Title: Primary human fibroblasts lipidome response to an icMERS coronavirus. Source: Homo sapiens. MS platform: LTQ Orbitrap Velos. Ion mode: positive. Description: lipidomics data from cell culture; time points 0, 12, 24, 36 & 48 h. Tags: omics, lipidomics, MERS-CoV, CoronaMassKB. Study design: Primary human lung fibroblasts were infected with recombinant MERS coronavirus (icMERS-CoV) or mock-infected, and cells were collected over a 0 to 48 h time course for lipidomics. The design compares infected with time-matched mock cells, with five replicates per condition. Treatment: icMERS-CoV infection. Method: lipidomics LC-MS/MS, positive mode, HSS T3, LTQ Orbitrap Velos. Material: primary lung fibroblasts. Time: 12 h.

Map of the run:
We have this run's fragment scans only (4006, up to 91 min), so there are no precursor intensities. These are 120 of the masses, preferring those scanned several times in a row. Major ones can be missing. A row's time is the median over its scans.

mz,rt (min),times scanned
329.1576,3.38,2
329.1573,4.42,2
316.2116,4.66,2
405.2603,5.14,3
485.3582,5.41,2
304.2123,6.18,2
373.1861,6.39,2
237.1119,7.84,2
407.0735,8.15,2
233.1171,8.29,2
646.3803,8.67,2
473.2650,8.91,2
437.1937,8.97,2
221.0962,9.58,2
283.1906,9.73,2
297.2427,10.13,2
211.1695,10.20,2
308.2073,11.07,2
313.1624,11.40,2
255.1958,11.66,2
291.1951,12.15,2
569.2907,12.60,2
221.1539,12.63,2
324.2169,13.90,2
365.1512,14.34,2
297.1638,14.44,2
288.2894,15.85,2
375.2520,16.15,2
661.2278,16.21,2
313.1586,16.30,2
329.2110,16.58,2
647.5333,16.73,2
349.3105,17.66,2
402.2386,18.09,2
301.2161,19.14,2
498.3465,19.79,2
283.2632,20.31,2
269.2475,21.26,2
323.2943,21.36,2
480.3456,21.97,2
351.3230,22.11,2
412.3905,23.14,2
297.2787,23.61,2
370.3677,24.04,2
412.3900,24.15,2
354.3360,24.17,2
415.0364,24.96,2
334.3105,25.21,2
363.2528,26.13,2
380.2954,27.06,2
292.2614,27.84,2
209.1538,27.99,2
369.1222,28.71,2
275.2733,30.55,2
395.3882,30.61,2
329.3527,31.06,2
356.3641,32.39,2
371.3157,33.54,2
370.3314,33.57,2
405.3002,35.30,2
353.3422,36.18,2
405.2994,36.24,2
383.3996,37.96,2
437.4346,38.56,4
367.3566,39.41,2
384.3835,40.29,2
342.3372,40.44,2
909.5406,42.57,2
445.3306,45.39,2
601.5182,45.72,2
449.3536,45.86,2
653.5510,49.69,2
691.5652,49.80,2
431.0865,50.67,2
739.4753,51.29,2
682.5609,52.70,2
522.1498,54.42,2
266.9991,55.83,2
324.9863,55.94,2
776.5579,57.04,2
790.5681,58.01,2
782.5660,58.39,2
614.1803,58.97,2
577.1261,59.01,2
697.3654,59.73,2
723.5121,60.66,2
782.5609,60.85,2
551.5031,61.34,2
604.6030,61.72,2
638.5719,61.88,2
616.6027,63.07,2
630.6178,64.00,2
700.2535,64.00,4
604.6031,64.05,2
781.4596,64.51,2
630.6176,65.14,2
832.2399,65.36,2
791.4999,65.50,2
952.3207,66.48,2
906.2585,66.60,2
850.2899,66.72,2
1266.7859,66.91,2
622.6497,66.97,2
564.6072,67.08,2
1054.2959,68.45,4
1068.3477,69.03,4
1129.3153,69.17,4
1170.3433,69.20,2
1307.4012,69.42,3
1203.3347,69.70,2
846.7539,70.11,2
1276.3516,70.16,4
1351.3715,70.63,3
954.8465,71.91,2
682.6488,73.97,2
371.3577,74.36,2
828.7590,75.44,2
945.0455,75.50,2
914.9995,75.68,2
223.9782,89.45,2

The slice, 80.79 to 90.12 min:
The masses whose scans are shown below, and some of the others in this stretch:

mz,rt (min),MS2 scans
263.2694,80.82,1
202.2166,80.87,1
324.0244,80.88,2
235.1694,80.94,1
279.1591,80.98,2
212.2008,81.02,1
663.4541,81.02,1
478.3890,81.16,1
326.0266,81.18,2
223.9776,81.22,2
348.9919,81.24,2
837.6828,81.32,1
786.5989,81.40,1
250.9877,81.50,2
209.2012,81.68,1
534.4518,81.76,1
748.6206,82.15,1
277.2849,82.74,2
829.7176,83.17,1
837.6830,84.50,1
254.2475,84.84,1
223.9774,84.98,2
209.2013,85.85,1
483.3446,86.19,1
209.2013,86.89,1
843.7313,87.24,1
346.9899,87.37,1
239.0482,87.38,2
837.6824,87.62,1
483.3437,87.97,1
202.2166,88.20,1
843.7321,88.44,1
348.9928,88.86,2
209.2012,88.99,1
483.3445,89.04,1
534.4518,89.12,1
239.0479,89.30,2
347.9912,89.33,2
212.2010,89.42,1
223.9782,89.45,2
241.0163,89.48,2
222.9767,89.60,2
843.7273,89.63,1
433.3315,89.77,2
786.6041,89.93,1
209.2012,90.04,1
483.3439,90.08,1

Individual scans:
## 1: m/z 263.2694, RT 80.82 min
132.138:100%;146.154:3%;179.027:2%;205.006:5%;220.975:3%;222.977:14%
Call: Tentative composition C14H35N2O2+. Confidence 0.81.
Fragment ions:
m/z 132.138 C7H18NO+

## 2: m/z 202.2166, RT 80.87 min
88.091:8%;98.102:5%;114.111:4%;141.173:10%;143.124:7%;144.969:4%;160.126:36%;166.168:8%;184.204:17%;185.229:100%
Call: Tentative composition C12H28NO+. Some main peaks are unassigned, so the spectrum may be mixed.

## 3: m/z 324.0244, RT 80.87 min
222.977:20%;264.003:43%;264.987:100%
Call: Neutral losses: C2H4O2 to 264.003. Tentative formulas, best first: C11H12NNaO7P+, score 0.49; C8H16KNO8P+, score 0.15; C6H16NO10P2+, score 0.13.

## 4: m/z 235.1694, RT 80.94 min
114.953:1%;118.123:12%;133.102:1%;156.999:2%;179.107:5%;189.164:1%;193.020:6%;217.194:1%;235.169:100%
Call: Tentative composition C15H23O2+. The call may need more than this one scan.

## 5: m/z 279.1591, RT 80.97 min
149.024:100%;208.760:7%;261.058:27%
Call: Ion C16H23O4+, likely [M+H]+ of C16H22O4; structure open. Confidence 0.78. Likely class: Benzene and substituted derivatives.
Fragment ions:
m/z 149.024 C8H5O3+

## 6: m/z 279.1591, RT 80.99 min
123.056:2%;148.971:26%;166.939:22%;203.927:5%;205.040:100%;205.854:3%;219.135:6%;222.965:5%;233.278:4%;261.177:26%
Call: Ion formula C16H23O4+; adduct and structure open. This scan alone may not settle the call. Some main peaks are unassigned, so the spectrum may be mixed.

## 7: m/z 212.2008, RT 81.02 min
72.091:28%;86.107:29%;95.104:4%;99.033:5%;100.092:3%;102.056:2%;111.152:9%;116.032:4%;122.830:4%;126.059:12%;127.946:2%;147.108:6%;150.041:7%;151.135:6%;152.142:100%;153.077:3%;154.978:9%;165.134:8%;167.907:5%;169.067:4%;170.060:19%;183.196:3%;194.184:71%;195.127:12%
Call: Tentative composition C13H26NO+. Some main peaks are unassigned, so the spectrum may be mixed.

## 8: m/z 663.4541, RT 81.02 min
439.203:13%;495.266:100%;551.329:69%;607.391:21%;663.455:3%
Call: [M+H]+ of C42H63O4P, probably Tris(2,4-di-tert-butylphenyl)phosphate, CC(C)(C)c1ccc(OP(=O)(Oc2ccc(C(C)(C)C)cc2C(C)(C)C)Oc2ccc(C(C)(C)C)cc2C(C)(C)C)c(C(C)(C)C)c1. Confidence 0.80.
Chance of each structure for C42H63O4P [M+H]+:
Tris(2,4-di-tert-butylphenyl)phosphate, CC(C)(C)c1ccc(OP(=O)(Oc2ccc(C(C)(C)C)cc2C(C)(C)C)Oc2ccc(C(C)(C)C)cc2C(C)(C)C)c(C(C)(C)C)c1 (0.80)
tris(3,5-ditert-butylphenyl) phosphate, CC(C)(C)c1cc(OP(=O)(Oc2cc(C(C)(C)C)cc(C(C)(C)C)c2)Oc2cc(C(C)(C)C)cc(C(C)(C)C)c2)cc(C(C)(C)C)c1 (0.04)
none of these (0.16)
Fragment ions:
m/z 439.203 C26H32O4P+
m/z 495.266 C30H40O4P+
m/z 551.329 C34H48O4P+
m/z 607.391 C38H56O4P+ (C4H8 lost)
m/z 663.455 C42H64O4P+ precursor

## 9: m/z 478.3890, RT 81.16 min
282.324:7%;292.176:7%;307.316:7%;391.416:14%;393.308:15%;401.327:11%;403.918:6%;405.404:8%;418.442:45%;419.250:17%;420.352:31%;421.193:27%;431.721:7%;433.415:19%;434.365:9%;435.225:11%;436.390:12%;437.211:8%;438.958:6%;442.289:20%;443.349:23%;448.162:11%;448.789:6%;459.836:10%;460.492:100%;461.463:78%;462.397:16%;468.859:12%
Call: Tentative composition C29H52NO4+. Some main peaks are unassigned, so the spectrum may be mixed.

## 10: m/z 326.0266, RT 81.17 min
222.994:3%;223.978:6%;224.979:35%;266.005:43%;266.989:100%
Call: Neutral losses: C2H4O2 to 266.005. Tentative formulas, best first: C14H7F3NO5+, score 0.30.

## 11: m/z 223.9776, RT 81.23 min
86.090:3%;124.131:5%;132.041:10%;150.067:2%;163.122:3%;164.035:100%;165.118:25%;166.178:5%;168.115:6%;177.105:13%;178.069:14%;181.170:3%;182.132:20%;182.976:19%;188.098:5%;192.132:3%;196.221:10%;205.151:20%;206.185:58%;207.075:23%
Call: Reads as inorganic or metal-containing ion. This scan alone may not settle the call. Confidence 0.78.

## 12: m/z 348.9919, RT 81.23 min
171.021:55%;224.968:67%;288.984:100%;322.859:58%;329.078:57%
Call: Reads as inorganic or metal-containing ion. Confidence 0.65.

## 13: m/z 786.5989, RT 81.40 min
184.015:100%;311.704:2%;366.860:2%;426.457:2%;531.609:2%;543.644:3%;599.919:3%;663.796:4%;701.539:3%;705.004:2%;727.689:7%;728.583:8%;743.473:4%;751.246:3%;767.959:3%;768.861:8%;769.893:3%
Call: Tentative composition C44H85NO8P+. Confidence 0.68.
Fragment ions:
m/z 184.015 C7H7NO3P+

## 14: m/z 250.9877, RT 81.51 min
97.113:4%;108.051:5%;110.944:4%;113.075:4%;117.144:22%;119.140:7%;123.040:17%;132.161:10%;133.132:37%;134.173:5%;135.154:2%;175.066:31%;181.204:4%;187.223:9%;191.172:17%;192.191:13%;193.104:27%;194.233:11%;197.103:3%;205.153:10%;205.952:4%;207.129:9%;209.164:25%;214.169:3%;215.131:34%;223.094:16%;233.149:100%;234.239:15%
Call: Reads as inorganic or metal-containing ion. This scan alone may not settle the call. Confidence 0.78.

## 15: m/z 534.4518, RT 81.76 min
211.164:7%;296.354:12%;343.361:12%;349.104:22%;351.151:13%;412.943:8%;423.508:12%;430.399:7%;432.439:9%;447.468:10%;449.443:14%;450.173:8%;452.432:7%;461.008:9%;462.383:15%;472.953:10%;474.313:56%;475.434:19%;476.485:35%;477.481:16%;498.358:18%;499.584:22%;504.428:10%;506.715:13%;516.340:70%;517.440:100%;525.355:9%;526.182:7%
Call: Tentative composition C33H60NO4+.

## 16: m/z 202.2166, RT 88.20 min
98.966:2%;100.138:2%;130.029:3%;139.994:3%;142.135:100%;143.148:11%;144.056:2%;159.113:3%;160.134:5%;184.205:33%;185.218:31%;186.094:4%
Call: Ion formula C12H28NO+; adduct and structure open. Confidence 0.94.
Fragment ions:
m/z 184.205 C12H26N+ (H2O lost)

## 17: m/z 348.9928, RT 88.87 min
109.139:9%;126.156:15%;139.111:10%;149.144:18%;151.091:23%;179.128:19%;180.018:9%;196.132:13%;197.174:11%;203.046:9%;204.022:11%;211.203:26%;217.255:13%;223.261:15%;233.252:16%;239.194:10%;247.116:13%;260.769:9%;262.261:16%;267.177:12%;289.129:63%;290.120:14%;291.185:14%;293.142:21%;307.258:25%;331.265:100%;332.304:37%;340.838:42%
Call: Tentative composition C8H10KN2O11+. This scan alone may not settle the call. Some main peaks are unassigned, so the spectrum may be mixed.

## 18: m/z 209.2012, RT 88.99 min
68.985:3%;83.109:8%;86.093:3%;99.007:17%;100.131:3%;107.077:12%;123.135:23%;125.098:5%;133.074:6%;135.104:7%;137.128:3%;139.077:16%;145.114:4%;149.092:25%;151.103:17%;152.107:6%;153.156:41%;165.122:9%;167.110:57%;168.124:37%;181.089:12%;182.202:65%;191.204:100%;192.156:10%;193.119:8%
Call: Ion formula C13H25N2+; adduct and structure open. This scan alone may not settle the call. Some main peaks are unassigned, so the spectrum may be mixed.

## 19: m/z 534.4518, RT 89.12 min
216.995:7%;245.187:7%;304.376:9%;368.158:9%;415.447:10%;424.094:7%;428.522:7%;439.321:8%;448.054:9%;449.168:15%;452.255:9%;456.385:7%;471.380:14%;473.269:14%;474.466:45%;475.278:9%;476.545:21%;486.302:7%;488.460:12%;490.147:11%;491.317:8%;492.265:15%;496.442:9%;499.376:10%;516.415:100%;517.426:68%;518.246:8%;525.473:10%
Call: Tentative composition C33H60NO4+.

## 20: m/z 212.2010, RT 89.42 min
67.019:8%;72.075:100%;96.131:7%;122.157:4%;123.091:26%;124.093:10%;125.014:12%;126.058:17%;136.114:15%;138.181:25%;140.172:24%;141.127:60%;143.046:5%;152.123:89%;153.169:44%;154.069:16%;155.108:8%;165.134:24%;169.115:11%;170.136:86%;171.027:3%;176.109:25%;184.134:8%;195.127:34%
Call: Tentative composition C13H26NO+. This scan alone may not settle the call. Some main peaks are unassigned, so the spectrum may be mixed.

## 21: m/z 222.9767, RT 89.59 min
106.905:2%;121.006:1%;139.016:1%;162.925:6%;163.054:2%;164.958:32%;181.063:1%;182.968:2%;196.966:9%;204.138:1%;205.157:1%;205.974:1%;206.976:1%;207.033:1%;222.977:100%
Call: Reads as inorganic or metal-containing ion. Confidence 0.80.

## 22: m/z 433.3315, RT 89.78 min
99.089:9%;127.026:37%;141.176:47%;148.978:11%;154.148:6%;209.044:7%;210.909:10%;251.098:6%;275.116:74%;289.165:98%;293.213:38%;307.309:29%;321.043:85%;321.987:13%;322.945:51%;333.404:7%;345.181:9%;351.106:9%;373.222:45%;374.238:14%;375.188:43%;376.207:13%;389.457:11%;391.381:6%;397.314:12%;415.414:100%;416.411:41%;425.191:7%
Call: Ion formula C27H45O4+; adduct and structure open. This scan alone may not settle the call. Some main peaks are unassigned, so the spectrum may be mixed.

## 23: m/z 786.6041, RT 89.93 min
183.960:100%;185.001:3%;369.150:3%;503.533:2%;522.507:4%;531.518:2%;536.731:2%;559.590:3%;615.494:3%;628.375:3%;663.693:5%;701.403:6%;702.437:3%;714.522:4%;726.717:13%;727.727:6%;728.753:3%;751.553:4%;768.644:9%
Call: Tentative composition C44H85NO8P+. This scan alone may not settle the call. Some main peaks are unassigned, so the spectrum may be mixed.

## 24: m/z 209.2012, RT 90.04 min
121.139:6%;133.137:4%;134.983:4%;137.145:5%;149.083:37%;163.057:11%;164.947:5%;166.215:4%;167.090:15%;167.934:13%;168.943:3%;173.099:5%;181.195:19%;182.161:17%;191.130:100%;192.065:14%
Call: Ion formula C13H25N2+; adduct and structure open. This scan alone may not settle the call. Some main peaks are unassigned, so the spectrum may be mixed.

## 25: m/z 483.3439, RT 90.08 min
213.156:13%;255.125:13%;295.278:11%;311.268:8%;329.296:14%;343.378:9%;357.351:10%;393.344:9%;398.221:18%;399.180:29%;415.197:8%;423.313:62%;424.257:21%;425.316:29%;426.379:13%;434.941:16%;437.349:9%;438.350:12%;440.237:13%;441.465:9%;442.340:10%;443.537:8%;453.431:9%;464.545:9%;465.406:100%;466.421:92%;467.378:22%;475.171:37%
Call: Tentative composition C29H48NaO4+. This ion alone may not settle the call.

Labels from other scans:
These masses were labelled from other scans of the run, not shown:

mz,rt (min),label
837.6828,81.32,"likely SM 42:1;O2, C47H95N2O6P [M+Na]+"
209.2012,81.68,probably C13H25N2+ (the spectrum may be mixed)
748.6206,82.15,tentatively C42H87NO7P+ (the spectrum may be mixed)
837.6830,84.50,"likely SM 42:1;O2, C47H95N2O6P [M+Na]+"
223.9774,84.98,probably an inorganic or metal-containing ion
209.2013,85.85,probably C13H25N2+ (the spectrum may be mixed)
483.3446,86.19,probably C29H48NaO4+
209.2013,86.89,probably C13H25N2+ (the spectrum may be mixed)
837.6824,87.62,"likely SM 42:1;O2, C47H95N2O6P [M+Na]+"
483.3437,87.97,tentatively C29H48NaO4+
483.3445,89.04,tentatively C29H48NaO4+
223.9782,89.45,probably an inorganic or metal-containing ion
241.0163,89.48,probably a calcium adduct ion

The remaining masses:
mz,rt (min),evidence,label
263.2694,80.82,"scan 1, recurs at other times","tentatively C14H35N2O2+ (perhaps background, or a peak's tail)"
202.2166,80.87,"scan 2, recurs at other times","tentatively C12H28NO+ (the spectrum may be mixed) (perhaps background, or a peak's tail)"
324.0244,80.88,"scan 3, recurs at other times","unassigned (perhaps background, or a peak's tail)"
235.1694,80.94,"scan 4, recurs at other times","tentatively C15H23O2+ (perhaps background, or a peak's tail)"
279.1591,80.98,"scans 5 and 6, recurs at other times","probably C16H22O4 [M+H]+ (perhaps background, or a peak's tail)"
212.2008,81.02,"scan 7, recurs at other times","tentatively C13H26NO+ (the spectrum may be mixed) (perhaps background, or a peak's tail)"
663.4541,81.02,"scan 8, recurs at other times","likely Tris(2,4-di-tert-butylphenyl)phosphate, C42H63O4P [M+H]+, usually a lab contaminant (perhaps background, or a peak's tail)"
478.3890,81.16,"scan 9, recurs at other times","tentatively C29H52NO4+ (the spectrum may be mixed) (perhaps background, or a peak's tail)"
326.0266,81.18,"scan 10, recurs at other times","unassigned (perhaps background, or a peak's tail)"
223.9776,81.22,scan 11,probably an inorganic or metal-containing ion
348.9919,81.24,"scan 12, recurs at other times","probably an inorganic or metal-containing ion (perhaps background, or a peak's tail)"
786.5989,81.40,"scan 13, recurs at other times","tentatively C44H85NO8P+ (perhaps background, or a peak's tail)"
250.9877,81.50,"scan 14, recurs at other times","probably an inorganic or metal-containing ion (perhaps background, or a peak's tail)"
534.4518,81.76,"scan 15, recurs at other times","tentatively C33H60NO4+ (perhaps background, or a peak's tail)"
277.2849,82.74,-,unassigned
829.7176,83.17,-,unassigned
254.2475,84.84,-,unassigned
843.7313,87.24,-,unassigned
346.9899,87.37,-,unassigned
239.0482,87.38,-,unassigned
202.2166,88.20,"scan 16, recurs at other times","C12H28NO+ (perhaps background, or a peak's tail)"
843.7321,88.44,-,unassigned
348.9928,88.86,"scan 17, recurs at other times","tentatively C8H10KN2O11+ (the spectrum may be mixed) (perhaps background, or a peak's tail)"
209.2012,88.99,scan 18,probably C13H25N2+ (the spectrum may be mixed)
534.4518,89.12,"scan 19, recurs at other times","tentatively C33H60NO4+ (perhaps background, or a peak's tail)"
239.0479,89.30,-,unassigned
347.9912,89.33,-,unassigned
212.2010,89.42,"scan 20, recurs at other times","tentatively C13H26NO+ (the spectrum may be mixed) (perhaps background, or a peak's tail)"
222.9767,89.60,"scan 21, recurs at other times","probably an inorganic or metal-containing ion (perhaps background, or a peak's tail)"
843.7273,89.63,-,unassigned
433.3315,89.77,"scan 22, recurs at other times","probably C27H45O4+ (the spectrum may be mixed) (perhaps background, or a peak's tail)"
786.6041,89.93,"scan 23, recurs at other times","tentatively C44H85NO8P+ (the spectrum may be mixed) (perhaps background, or a peak's tail)"
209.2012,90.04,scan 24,probably C13H25N2+ (the spectrum may be mixed)
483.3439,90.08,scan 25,tentatively C29H48NaO4+